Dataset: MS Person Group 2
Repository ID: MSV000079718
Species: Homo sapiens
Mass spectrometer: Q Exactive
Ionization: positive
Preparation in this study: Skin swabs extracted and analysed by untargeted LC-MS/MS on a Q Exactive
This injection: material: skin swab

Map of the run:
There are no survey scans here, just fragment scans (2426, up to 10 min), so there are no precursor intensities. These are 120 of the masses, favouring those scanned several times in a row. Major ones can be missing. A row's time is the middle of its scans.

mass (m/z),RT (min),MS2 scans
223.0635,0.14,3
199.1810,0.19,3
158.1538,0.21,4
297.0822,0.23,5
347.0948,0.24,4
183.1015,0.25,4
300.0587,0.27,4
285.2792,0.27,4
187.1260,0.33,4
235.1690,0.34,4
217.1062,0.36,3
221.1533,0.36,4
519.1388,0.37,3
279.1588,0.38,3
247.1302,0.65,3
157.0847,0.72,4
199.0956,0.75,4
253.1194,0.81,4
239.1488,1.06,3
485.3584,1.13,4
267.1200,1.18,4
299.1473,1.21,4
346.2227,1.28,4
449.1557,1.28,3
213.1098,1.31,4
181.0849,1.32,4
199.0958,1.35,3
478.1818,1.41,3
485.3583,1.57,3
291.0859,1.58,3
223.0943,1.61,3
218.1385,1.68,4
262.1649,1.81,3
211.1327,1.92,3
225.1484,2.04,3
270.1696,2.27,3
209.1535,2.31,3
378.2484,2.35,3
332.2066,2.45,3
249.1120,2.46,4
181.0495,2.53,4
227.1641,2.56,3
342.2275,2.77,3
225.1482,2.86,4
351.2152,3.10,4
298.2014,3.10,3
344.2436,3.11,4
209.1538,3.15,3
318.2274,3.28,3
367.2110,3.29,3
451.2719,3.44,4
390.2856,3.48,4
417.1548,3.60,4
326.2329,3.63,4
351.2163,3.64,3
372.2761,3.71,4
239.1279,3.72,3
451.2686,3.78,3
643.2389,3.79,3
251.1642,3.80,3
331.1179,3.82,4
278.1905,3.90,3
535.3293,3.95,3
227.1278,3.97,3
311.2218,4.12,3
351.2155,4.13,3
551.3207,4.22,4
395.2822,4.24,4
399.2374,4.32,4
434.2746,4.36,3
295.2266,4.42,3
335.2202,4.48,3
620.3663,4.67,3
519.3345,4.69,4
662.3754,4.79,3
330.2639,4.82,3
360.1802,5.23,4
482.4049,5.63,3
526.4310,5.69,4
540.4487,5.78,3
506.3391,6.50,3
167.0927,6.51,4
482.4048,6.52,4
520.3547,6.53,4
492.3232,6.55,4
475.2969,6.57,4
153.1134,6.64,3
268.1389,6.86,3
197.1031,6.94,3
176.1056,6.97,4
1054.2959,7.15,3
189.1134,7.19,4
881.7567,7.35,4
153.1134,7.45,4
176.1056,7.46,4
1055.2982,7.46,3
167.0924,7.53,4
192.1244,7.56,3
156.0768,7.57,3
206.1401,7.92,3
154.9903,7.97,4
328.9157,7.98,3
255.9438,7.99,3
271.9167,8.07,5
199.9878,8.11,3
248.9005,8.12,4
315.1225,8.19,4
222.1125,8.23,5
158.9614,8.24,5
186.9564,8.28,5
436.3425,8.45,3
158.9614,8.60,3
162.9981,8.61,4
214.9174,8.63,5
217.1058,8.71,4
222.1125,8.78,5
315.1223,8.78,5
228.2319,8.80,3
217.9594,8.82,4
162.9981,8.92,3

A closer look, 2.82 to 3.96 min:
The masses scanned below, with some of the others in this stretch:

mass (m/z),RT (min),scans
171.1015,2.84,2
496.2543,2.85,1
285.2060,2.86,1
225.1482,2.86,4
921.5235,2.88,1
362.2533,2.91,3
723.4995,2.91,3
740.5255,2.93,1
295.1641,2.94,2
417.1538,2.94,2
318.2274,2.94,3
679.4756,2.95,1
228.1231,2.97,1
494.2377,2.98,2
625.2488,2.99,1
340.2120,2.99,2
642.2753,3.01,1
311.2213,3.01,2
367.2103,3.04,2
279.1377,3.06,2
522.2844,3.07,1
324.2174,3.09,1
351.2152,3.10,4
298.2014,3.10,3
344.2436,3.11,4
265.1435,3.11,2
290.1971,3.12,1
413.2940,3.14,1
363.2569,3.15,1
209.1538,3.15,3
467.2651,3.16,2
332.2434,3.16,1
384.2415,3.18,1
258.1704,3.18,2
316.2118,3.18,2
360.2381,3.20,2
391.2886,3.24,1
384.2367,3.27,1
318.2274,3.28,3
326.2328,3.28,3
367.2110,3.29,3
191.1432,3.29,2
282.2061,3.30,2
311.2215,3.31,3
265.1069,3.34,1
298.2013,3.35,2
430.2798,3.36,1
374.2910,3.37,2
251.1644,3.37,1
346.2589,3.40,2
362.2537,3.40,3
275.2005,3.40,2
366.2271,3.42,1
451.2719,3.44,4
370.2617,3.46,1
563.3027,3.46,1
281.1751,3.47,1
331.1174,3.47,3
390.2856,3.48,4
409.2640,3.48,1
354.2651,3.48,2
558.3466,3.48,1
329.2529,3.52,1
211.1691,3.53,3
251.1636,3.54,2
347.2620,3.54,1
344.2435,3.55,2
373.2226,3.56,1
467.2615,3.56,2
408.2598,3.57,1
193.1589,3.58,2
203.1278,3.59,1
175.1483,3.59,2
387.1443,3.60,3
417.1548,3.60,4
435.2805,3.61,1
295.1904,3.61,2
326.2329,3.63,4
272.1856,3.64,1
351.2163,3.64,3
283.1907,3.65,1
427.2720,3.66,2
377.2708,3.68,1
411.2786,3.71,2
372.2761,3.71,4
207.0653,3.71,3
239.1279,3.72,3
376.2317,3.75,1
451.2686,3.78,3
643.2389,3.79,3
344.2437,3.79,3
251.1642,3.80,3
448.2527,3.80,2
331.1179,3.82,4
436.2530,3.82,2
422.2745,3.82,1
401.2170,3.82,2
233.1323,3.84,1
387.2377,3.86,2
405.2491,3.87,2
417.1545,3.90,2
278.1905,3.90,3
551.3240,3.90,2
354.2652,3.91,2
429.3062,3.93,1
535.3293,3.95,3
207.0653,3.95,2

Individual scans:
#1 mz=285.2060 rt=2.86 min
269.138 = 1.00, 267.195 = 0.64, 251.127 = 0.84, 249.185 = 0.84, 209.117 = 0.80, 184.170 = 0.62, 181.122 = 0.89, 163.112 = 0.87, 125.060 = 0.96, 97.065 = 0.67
The ion is C16H29O4+. (p = 0.93).
Peak assignments: m/z 97.065 C6H9O+; m/z 125.060 C7H9O2+; m/z 181.122 C11H17O2+; m/z 249.185 C16H25O2+ loss of 2 H2O; m/z 267.195 C16H27O3+ loss of H2O

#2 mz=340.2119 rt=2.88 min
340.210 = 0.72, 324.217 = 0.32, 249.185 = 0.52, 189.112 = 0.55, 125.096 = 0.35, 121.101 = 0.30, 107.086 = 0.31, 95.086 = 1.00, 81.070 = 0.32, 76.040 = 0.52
Ranked ion formulas (unconfirmed): C18H30NO5+ 0.89. Assuming C18H30NO5+: fragment formulas: 249.185 C16H25O2+, 189.112 C9H17O4+, 107.086 C8H11+, 95.086 C7H11+, 81.070 C6H9+, 76.040 C2H6NO2+. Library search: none.

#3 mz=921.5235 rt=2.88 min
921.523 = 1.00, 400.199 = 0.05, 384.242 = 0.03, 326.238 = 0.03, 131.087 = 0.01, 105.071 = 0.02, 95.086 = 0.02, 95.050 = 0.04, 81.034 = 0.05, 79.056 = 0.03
Ion formula probably C40H82NaO21+. Another ion of the same compound would help confirm this.

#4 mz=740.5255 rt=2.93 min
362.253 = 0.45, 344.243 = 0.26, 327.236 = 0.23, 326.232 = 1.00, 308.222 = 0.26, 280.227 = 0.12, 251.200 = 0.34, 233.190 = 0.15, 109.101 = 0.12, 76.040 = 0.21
C36H74N3O12+; most likely C18H35NO6 as [2M+NH4]+. No structure assigned. Another ion of the same compound would help confirm this. (p = 0.87).
Peak assignments: m/z 76.040 C2H6NO2+; m/z 109.101 C8H13+; m/z 233.190 C16H25O+; m/z 251.200 C16H27O2+; m/z 280.227 C17H30NO2+; m/z 308.222 C18H30NO3+; m/z 326.232 C18H32NO4+; m/z 344.243 C18H34NO5+; m/z 362.253 C18H36NO6+

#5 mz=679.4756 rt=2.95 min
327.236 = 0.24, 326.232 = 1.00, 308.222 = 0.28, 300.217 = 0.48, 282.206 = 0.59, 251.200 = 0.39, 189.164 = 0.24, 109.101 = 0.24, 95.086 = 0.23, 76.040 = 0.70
By mass alone: 109.101 C8H13+, 95.086 C7H11+, 76.040 C2H6NO2+. No confident formula. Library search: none.

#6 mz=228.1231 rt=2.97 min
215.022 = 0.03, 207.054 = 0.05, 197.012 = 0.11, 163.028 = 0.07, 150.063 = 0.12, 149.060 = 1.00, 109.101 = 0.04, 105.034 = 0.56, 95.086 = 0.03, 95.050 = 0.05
[M+NH4]+ of C11H14O4, probably 2-(2-Hydroxyethoxy)ethyl benzoate, O=C(OCCOCCO)c1ccccc1. (p = 0.80). Likely class: Benzene and substituted derivatives.
Possible structures for C11H14O4 [M+NH4]+ (probability): 2-(2-Hydroxyethoxy)ethyl benzoate, O=C(OCCOCCO)c1ccccc1: 0.80; none of these: 0.20
Peak assignments: m/z 95.050 C6H7O+; m/z 105.034 C7H5O+ benzoyl; m/z 109.101 C8H13+; m/z 149.060 C9H9O2+ (*CCOC(=O)c1ccccc1)

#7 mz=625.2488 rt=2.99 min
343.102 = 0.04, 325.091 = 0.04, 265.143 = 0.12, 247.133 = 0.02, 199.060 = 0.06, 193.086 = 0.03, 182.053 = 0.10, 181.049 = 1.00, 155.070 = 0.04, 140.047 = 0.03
[M+H]+ of C30H40O14; a weak lead is COc1cc(C(=O)OCC2OC(OC3CC4(C)COC(C)(C3)C4(O)C=CC(C)=CC(=O)O)C(O)C(O)C2O)cc(OC)c1O or something close to it. (p = 0.64).
Peak assignments: m/z 155.070 C8H11O3+; m/z 181.049 C9H9O4+; m/z 199.060 C9H11O5+; m/z 265.143 C15H21O4+

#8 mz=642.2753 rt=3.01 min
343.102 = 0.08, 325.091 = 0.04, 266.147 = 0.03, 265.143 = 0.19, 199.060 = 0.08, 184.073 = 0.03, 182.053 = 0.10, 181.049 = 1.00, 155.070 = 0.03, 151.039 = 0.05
Appears at about the same time as scan 7, and together they fit one molecule, C30H40O14, as [M+H]+ there and [M+NH4]+ here. [M+NH4]+ of C30H40O14; a weak lead is COc1cc(C(=O)OCC2OC(OC3CC4(C)COC(C)(C3)C4(O)C=CC(C)=CC(=O)O)C(O)C(O)C2O)cc(OC)c1O or something close to it. (p = 0.57).
Peak assignments: m/z 151.039 C8H7O3+; m/z 181.049 C9H9O4+; m/z 199.060 C9H11O5+; m/z 265.143 C15H21O4+; m/z 325.091 C15H17O8+; m/z 343.102 C15H19O9+

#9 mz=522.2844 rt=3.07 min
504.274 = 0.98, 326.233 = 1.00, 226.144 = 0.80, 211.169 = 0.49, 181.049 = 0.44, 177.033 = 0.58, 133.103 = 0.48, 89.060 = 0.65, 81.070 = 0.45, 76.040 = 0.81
Neutral losses: H2O to 504.274. By mass alone: 89.060 C4H9O2+, 81.070 C6H9+, 76.040 C2H6NO2+. Commonly read as 89.060 (polyethylene glycol unit), though other structures fit. No confident formula. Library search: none.

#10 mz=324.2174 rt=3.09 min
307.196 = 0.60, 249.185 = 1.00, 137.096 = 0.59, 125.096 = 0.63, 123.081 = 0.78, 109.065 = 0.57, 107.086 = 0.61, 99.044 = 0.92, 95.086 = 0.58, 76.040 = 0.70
Ion formula probably C18H30NO4+. Another ion of the same compound would help confirm this. (p = 0.59).
Peak assignments: m/z 76.040 C2H6NO2+; m/z 95.086 C7H11+; m/z 99.044 C5H7O2+; m/z 107.086 C8H11+; m/z 109.065 C7H9O+; m/z 137.096 C9H13O+; m/z 249.185 C16H25O2+ loss of C2H5NO2

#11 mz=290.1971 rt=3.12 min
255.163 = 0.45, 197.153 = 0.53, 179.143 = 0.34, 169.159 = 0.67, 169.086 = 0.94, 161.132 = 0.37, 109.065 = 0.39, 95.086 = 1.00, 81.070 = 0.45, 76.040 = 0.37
By mass alone: 169.159 C11H21O+, 95.086 C7H11+, 81.070 C6H9+, 76.040 C2H6NO2+. Ranked ion formulas (unconfirmed): C14H28NO5+ 0.23. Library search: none.

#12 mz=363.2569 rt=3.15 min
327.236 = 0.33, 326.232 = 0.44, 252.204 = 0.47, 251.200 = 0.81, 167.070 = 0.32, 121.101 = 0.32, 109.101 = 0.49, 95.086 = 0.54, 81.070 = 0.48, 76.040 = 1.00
C18H36NO6+; most likely C18H35NO6 as [M+H]+. No structure assigned. What was isolated is the M+1 isotope of that ion. (p = 0.78)

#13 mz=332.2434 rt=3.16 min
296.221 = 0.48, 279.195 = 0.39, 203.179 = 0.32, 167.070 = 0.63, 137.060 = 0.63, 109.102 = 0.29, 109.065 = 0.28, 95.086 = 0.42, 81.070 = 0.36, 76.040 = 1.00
C17H34NO5+; most likely C17H33NO5 as [M+H]+. No structure assigned. (p = 0.81).
Peak assignments: m/z 76.040 C2H6NO2+; m/z 81.070 C6H9+; m/z 95.086 C7H11+; m/z 109.065 C7H9O+; m/z 109.102 C8H13+; m/z 137.060 C8H9O2+; m/z 167.070 C9H11O3+; m/z 203.179 C15H23+; m/z 279.195 C17H27O3+ loss of 2 H2O + NH3; m/z 296.221 C17H30NO3+ loss of 2 H2O

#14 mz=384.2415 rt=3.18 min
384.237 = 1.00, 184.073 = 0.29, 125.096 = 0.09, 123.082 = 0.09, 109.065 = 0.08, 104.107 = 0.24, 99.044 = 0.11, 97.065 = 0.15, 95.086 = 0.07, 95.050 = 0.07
By mass alone: 109.065 C7H9O+, 104.107 C5H14NO+, 99.044 C5H7O2+, 97.065 C6H9O+, 95.086 C7H11+, 95.050 C6H7O+. Commonly read as 104.107 (choline), though other structures fit. Ranked ion formulas (unconfirmed): C17H38NO6S+ 0.13. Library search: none.

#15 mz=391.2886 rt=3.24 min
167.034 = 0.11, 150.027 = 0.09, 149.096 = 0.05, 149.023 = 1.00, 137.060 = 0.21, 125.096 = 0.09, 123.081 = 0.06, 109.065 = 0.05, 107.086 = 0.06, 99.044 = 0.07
By mass alone: 109.065 C7H9O+, 107.086 C8H11+, 99.044 C5H7O2+. Ranked ion formulas (unconfirmed): C21H43O4S+ 0.08. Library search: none.

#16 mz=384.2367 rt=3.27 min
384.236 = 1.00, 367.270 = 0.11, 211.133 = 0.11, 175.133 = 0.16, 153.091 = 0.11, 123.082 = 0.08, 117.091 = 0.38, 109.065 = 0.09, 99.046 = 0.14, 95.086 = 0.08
By mass alone: 117.091 C6H13O2+, 109.065 C7H9O+, 95.086 C7H11+. No confident formula. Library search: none.

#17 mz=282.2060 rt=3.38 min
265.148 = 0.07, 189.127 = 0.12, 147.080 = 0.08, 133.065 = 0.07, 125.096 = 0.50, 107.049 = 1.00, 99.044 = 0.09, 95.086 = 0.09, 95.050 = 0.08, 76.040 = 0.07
Ranked ion formulas (unconfirmed): C16H28NO3+ 0.87. The first would be C16H27NO3 as [M+H]+. Assuming C16H28NO3+: fragments: 189.127 C13H17O+, 147.080 C10H11O+, 133.065 C9H9O+, 107.049 C7H7O+, 99.044 C5H7O2+, 95.086 C7H11+, 95.050 C6H7O+, 76.040 C2H6NO2+. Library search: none.

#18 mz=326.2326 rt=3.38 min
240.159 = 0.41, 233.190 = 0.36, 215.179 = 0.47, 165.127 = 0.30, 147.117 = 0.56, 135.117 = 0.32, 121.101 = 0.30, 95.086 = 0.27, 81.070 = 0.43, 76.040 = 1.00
The ion is C18H32NO4+. (p = 0.99).
Peak assignments: m/z 76.040 C2H6NO2+; m/z 81.070 C6H9+; m/z 95.086 C7H11+; m/z 135.117 C10H15+; m/z 147.117 C11H15+; m/z 165.127 C11H17O+; m/z 215.179 C16H23+; m/z 233.190 C16H25O+ loss of C2H7NO3; m/z 240.159 C13H22NO3+ loss of C5H10O

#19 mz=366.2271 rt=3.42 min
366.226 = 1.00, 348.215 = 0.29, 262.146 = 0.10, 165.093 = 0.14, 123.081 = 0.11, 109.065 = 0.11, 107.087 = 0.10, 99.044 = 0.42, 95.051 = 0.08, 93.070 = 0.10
The ion is C20H32NO5+. Another ion of the same compound would help confirm this. (p = 0.91).
Peak assignments: m/z 93.070 C7H9+; m/z 99.044 C5H7O2+; m/z 109.065 C7H9O+; m/z 366.226 precursor

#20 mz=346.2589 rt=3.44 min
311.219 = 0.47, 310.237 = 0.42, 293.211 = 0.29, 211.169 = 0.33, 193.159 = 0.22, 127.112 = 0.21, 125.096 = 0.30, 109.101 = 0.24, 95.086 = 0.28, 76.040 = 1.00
C18H36NO5+; most likely C18H35NO5 as [M+H]+. No structure assigned. (p = 0.95).
Peak assignments: m/z 76.040 C2H6NO2+; m/z 95.086 C7H11+; m/z 109.101 C8H13+; m/z 127.112 C8H15O+; m/z 211.169 C13H23O2+; m/z 293.211 C18H29O3+ loss of 2 H2O + NH3; m/z 310.237 C18H32NO3+ loss of 2 H2O

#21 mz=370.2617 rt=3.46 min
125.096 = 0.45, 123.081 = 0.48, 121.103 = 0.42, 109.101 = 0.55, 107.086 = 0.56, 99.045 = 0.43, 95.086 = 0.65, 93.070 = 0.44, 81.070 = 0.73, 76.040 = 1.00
By mass alone: 109.101 C8H13+, 107.086 C8H11+, 99.045 C5H7O2+, 95.086 C7H11+, 93.070 C7H9+, 81.070 C6H9+, 76.040 C2H6NO2+. No confident formula. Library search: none.

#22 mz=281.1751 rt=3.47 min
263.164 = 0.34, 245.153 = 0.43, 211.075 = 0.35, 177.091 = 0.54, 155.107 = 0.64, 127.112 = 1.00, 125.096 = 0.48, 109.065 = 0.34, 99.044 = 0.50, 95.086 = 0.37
The ion is C16H25O4+. (p = 1.00).
Peak assignments: m/z 95.086 C7H11+; m/z 99.044 C5H7O2+; m/z 109.065 C7H9O+; m/z 127.112 C8H15O+; m/z 155.107 C9H15O2+; m/z 177.091 C11H13O2+; m/z 245.153 C16H21O2+ loss of 2 H2O; m/z 263.164 C16H23O3+ loss of H2O

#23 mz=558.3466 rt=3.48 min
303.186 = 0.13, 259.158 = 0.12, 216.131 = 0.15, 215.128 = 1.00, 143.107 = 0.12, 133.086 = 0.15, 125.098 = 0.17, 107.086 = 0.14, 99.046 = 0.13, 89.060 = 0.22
C25H52NO12+; most likely C25H48O12 as [M+NH4]+. No structure assigned. (p = 0.91).
Possible structures for C25H48O12 [M+NH4]+ (probability): O=C(O)CCCCCCCC(=O)OCCOCCOCCOCCOCCOCCOCCOCCO (in silico): 0.09; O=C(CCCCCCCC(=O)OCCOCCOCCOCCO)OCCOCCOCCOCCO (in silico): 0.04; none of these: 0.87
Peak assignments: m/z 89.060 C4H9O2+; m/z 107.086 C8H11+; m/z 133.086 C6H13O3+; m/z 143.107 C8H15O2+; m/z 215.128 C11H19O4+

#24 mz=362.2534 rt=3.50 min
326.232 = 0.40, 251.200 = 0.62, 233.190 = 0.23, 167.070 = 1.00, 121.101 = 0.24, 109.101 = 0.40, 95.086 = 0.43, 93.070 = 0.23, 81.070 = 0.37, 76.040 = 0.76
C18H36NO6+; most likely C18H35NO6 as [M+H]+. No structure assigned. (p = 0.77).
Possible structures for C18H35NO6 [M+H]+ (probability): O=C(O)CNC(=O)CCCCCCCC(O)C(O)CCCCCCO (in silico): 0.19; none of these: 0.81
Peak assignments: m/z 76.040 C2H6NO2+; m/z 81.070 C6H9+; m/z 93.070 C7H9+; m/z 95.086 C7H11+; m/z 109.101 C8H13+; m/z 167.070 C9H11O3+; m/z 233.190 C16H25O+; m/z 251.200 C16H27O2+; m/z 326.232 C18H32NO4+ loss of 2 H2O

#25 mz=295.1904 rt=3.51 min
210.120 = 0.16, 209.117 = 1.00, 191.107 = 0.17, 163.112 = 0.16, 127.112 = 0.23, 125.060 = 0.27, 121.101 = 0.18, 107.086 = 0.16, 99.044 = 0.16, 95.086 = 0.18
The ion is C17H27O4+. (p = 1.00).
Peak assignments: m/z 95.086 C7H11+; m/z 99.044 C5H7O2+; m/z 107.086 C8H11+; m/z 125.060 C7H9O2+; m/z 127.112 C8H15O+; m/z 163.112 C11H15O+; m/z 191.107 C12H15O2+; m/z 209.117 C12H17O3+ loss of C5H10O

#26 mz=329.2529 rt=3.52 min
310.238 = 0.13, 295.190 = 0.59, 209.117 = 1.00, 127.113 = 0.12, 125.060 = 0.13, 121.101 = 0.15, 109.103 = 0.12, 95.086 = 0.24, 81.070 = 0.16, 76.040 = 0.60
By mass alone: 125.060 C7H9O2+, 95.086 C7H11+, 81.070 C6H9+, 76.040 C2H6NO2+. No confident formula. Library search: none.

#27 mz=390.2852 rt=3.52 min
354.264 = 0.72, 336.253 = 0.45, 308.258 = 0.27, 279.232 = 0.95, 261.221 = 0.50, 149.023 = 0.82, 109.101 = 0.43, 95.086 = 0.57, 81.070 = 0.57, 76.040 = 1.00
C20H40NO6+; most likely C20H39NO6 as [M+H]+. No structure assigned. (p = 0.96).
Possible structures for C20H39NO6 [M+H]+ (probability): O=C(O)CNC(=O)CCCCCCCC(O)C(O)CCCCCCCCO (in silico): 0.12; none of these: 0.88
Peak assignments: m/z 76.040 C2H6NO2+; m/z 81.070 C6H9+; m/z 95.086 C7H11+; m/z 109.101 C8H13+; m/z 149.023 C8H5O3+; m/z 261.221 C18H29O+; m/z 279.232 C18H31O2+; m/z 308.258 C19H34NO2+; m/z 336.253 C20H34NO3+ loss of 3 H2O; m/z 354.264 C20H36NO4+ loss of 2 H2O

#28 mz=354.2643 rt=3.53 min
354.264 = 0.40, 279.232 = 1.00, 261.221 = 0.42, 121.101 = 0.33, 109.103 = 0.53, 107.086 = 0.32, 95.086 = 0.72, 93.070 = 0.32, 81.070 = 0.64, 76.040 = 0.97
Elutes with scan 27, and together they fit one molecule, C20H39NO6, as [M+H]+ there and [M+H-2H2O]+ here. That would make the ion C20H36NO4+.
Peak assignments: m/z 76.040 C2H6NO2+; m/z 81.070 C6H9+; m/z 93.070 C7H9+; m/z 95.086 C7H11+; m/z 107.086 C8H11+; m/z 261.221 C18H29O+ loss of C2H7NO3; m/z 279.232 C18H31O2+ loss of C2H5NO2; m/z 354.264 precursor

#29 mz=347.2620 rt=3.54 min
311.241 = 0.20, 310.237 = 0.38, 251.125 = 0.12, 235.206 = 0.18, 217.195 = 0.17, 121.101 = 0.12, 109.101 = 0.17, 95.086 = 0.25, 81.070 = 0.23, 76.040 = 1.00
Ion formula probably C18H36NO5+. What was isolated is the M+1 isotope of that ion. (p = 0.56)

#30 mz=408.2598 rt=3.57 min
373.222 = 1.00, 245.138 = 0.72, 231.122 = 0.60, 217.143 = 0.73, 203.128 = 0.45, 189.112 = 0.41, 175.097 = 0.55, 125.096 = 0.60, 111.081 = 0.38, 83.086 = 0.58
C19H38NO8+; most likely C19H34O8 as [M+NH4]+. No structure assigned. (p = 0.98).
Peak assignments: m/z 83.086 C6H11+; m/z 111.081 C7H11O+; m/z 175.097 C8H15O4+; m/z 189.112 C9H17O4+; m/z 203.128 C10H19O4+; m/z 217.143 C11H21O4+; m/z 231.122 C11H19O5+; m/z 245.138 C12H21O5+; m/z 373.222 C19H33O7+ loss of H2O + NH3

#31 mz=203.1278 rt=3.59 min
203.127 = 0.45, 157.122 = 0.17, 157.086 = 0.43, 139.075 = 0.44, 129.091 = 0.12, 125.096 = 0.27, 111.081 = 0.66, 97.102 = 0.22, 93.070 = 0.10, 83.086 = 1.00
The ion is C10H19O4+. (p = 1.00).
Peak assignments: m/z 83.086 C6H11+; m/z 93.070 C7H9+; m/z 97.102 C7H13+; m/z 111.081 C7H11O+ loss of C3H8O3; m/z 129.091 C7H13O2+ loss of C3H6O2; m/z 139.075 C8H11O2+; m/z 157.086 C8H13O3+ loss of C2H6O; m/z 157.122 C9H17O2+ loss of CH2O2; m/z 203.127 precursor

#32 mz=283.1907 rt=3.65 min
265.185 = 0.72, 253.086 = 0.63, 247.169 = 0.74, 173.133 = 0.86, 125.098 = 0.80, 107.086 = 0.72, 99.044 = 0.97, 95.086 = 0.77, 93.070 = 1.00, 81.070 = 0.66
The ion is C16H27O4+. (p = 0.90).
Peak assignments: m/z 81.070 C6H9+; m/z 93.070 C7H9+; m/z 95.086 C7H11+; m/z 99.044 C5H7O2+; m/z 107.086 C8H11+; m/z 173.133 C13H17+; m/z 247.169 C16H23O2+ loss of 2 H2O

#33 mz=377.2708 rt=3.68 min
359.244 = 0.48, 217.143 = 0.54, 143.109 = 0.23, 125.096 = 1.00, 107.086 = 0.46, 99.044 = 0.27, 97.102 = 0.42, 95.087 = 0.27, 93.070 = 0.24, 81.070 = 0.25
By mass alone: 107.086 C8H11+, 99.044 C5H7O2+, 97.102 C7H13+, 93.070 C7H9+, 81.070 C6H9+. No confident formula. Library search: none.

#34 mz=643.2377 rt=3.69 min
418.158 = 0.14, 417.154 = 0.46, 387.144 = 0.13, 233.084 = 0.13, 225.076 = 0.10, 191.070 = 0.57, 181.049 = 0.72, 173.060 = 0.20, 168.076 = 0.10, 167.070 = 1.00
C33H39O13+; most likely C33H38O13 as [M+H]+. No structure assigned. (p = 0.90). Likely class: Furanoid lignans.
Peak assignments: m/z 167.070 C9H11O3+; m/z 173.060 C11H9O2+; m/z 181.049 C9H9O4+; m/z 191.070 C11H11O3+; m/z 225.076 C11H13O5+; m/z 387.144 C21H23O7+; m/z 417.154 C22H25O8+

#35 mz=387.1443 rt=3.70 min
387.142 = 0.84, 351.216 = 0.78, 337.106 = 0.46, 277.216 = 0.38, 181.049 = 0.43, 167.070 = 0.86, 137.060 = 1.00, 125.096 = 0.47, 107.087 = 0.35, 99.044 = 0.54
Ion formula probably C21H23O7+. (p = 0.88).
Peak assignments: m/z 99.044 C5H7O2+; m/z 137.060 C8H9O2+; m/z 167.070 C9H11O3+; m/z 181.049 C9H9O4+; m/z 337.106 C20H17O5+; m/z 387.142 precursor

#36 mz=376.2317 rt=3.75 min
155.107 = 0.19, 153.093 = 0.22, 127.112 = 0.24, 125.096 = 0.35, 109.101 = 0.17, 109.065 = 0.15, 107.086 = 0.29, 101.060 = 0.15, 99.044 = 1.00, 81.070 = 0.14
Ranked ion formulas (unconfirmed): C16H35NNaO7+ 0.57; C18H34NO7+ 0.35. The first would be C16H35NO7 as [M+Na]+. Assuming C16H35NNaO7+: peaks explained: 155.107 C9H15O2+, 127.112 C8H15O+, 109.101 C8H13+, 109.065 C7H9O+, 107.086 C8H11+, 101.060 C5H9O2+, 99.044 C5H7O2+, 81.070 C6H9+. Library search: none.

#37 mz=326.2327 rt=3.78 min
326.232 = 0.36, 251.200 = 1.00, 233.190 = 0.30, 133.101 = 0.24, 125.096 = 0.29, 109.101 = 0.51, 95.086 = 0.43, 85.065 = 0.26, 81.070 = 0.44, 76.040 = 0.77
The ion is C18H32NO4+. (p = 0.99).
Peak assignments: m/z 76.040 C2H6NO2+; m/z 81.070 C6H9+; m/z 85.065 C5H9O+; m/z 95.086 C7H11+; m/z 109.101 C8H13+; m/z 133.101 C10H13+; m/z 233.190 C16H25O+ loss of C2H7NO3; m/z 251.200 C16H27O2+ loss of C2H5NO2; m/z 326.232 precursor

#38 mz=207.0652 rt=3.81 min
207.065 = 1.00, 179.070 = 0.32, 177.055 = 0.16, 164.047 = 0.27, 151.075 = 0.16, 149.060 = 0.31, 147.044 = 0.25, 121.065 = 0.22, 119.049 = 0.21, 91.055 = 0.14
The ion is C11H11O4+. (p = 1.00).
Possible structures (probability): 4-(hydroxymethyl)-5,7-dimethoxy-3H-2-benzofuran-1-one, COc1cc(OC)c2c(c1CO)COC2=O as [M+H-H2O]+: 0.07; 5,7-dimethoxy-1-benzofuran-2-carbaldehyde, COc1cc(OC)c2oc(C=O)cc2c1 as [M+H]+: 0.04; none of these: 0.89
Peak assignments: m/z 91.055 C7H7+; m/z 119.049 C8H7O+ loss of C3H4O3; m/z 121.065 C8H9O+ loss of C3H2O3; m/z 147.044 C9H7O2+ loss of C2H4O2; m/z 149.060 C9H9O2+ loss of C2H2O2; m/z 151.075 C9H11O2+ loss of C2O2; m/z 164.047 C9H8O3+•; m/z 177.055 C10H9O3+ loss of CH2O; m/z 179.070 C10H11O3+ loss of CO; m/z 207.065 precursor

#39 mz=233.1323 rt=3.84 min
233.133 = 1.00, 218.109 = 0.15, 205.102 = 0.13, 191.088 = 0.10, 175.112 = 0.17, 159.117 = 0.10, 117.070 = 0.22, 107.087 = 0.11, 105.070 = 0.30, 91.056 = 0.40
The ion is C18H17+.

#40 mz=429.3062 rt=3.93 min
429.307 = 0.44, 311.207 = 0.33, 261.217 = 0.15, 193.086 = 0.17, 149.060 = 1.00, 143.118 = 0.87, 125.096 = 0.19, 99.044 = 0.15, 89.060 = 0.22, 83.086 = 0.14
Ion formula probably C21H41N4O5+. This spectrum alone may not be enough to confirm it. (p = 0.52).
Peak assignments: m/z 83.086 C6H11+; m/z 99.044 C5H7O2+; m/z 143.118 C7H15N2O+; m/z 149.060 C9H9O2+; m/z 193.086 C11H13O3+; m/z 261.217 C13H29N2O3+; m/z 311.207 C15H27N4O3+; m/z 429.307 precursor

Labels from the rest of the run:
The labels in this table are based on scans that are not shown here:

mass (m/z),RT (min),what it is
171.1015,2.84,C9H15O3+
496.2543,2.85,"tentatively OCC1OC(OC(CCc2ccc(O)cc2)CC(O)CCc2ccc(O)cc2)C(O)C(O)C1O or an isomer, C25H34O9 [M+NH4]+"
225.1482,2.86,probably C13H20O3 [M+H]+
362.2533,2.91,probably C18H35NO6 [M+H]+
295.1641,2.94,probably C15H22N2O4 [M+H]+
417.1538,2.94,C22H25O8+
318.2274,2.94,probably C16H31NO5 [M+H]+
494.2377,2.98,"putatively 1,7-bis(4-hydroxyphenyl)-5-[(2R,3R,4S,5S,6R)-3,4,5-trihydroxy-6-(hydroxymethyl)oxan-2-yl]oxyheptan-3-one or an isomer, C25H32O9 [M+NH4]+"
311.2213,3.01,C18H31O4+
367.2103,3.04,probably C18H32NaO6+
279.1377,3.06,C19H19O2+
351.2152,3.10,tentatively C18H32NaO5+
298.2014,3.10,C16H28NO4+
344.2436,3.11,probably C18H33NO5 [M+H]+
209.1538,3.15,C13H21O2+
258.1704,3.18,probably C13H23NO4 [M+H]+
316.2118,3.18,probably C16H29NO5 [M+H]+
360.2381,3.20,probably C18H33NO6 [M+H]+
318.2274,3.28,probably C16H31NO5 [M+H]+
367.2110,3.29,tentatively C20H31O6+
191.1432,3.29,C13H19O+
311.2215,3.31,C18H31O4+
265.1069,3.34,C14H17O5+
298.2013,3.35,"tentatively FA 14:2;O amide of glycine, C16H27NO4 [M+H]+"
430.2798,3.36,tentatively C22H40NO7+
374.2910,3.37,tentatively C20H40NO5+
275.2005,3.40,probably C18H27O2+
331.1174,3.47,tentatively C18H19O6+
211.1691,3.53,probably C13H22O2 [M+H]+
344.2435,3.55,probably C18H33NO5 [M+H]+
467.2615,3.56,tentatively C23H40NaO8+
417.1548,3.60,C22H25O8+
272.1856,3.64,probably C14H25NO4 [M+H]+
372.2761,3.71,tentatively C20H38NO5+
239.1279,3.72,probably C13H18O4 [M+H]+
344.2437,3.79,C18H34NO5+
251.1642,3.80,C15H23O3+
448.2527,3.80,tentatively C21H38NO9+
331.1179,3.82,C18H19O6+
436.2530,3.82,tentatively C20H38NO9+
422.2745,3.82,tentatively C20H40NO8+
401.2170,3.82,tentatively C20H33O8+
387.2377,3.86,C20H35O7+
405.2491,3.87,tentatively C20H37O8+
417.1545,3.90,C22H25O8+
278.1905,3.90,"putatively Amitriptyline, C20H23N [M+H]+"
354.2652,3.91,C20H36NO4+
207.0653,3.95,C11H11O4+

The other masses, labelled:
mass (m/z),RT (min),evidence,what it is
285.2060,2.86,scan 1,C16H29O4+
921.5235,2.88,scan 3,tentatively C40H82NaO21+
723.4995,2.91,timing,probably [2M+H]+ of the molecule that gives 362.2533 (C18H35NO6)
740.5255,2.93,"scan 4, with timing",probably [2M+NH4]+ of the molecule that gives 362.2533 (C18H35NO6)
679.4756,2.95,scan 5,unknown
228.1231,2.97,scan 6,"likely 2-(2-Hydroxyethoxy)ethyl benzoate, C11H14O4 [M+NH4]+, usually a lab contaminant"
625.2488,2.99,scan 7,"tentatively COc1cc(C(=O)OCC2OC(OC3CC4(C)COC(C)(C3)C4(O)C=CC(C)=CC(=O)O)C(O)C(O)C2O)cc(OC)c1O or an isomer, C30H40O14 [M+H]+"
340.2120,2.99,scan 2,unknown
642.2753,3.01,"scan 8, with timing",probably [M+NH4]+ of the molecule that gives 625.2488 (C30H40O14)
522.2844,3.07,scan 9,unknown
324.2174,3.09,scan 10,tentatively C18H30NO4+
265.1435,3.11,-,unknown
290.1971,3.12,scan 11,unknown
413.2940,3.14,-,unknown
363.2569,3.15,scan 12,perhaps an isotope peak of C18H36NO6+
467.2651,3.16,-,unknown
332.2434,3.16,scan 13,probably C17H33NO5 [M+H]+
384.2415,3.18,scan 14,unknown
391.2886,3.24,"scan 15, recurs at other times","unknown (perhaps background, or a peak's tail)"
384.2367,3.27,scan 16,unknown
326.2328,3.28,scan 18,C18H32NO4+
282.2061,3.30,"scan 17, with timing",probably [M+H-2H2O]+ of the molecule that gives 318.2274 (C16H31NO5)
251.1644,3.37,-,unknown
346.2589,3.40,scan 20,probably C18H35NO5 [M+H]+
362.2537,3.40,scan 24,probably C18H35NO6 [M+H]+
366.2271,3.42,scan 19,probably C20H32NO5+
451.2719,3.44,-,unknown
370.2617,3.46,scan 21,unknown
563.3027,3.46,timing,probably [M+Na]+ of the molecule that gives 558.3466 (C25H48O12)
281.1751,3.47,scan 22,C16H25O4+
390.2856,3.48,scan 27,probably C20H39NO6 [M+H]+
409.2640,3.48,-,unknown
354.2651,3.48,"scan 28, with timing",probably [M+H-2H2O]+ of the molecule that gives 390.2856 (C20H39NO6)
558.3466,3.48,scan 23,probably C25H48O12 [M+NH4]+
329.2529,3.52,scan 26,unknown
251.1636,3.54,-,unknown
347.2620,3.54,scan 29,perhaps an isotope peak of C18H36NO5+
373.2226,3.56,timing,probably [M+H-H2O]+ of the molecule that gives 408.2598 (C19H34O8)
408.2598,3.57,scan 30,probably C19H34O8 [M+NH4]+
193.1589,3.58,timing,probably [M+H-H2O]+ of the molecule that gives 211.1691 (C13H22O2)
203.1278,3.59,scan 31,C10H19O4+
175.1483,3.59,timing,probably [M+H-2H2O]+ of the molecule that gives 211.1691 (C13H22O2)
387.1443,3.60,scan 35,tentatively C21H23O7+
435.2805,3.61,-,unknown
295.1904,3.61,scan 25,C17H27O4+
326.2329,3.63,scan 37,C18H32NO4+
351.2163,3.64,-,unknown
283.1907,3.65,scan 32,C16H27O4+
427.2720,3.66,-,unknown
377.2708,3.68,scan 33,unknown
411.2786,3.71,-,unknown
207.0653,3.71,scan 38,C11H11O4+
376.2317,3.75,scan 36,unknown
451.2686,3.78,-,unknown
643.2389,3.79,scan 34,probably C33H38O13 [M+H]+
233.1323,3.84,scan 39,probably C18H17+
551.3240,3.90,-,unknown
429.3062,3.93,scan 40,tentatively C21H41N4O5+
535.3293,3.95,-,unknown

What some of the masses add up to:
- At 2.91 min, 3 masses probably come from one molecule, C18H35NO6: 362.2533 [M+H]+, 723.4995 [2M+H]+ and 740.5255 [2M+NH4]+.
- At 2.99 min, 2 masses probably come from one molecule, tentatively COc1cc(C(=O)OCC2OC(OC3CC4(C)COC(C)(C3)C4(O)C=CC(C)=CC(=O)O)C(O)C(O)C2O)cc(OC)c1O or an isomer (C30H40O14): 625.2488 [M+H]+ and 642.2753 [M+NH4]+.
- At 3.28 min, 2 masses probably come from one molecule, C16H31NO5: 318.2274 [M+H]+ and 282.2061 [M+H-2H2O]+.
- At 3.48 min, 2 masses probably come from one molecule, C20H39NO6: 390.2856 [M+H]+ and 354.2651 [M+H-2H2O]+.
- At 3.48 min, 2 masses probably come from one molecule, C25H48O12: 558.3466 [M+NH4]+ and 563.3027 [M+Na]+.
- At 3.53 min, 3 masses probably come from one molecule, C13H22O2: 211.1691 [M+H]+, 193.1589 [M+H-H2O]+ and 175.1483 [M+H-2H2O]+.
- At 3.57 min, 2 masses probably come from one molecule, C19H34O8: 408.2598 [M+NH4]+ and 373.2226 [M+H-H2O]+.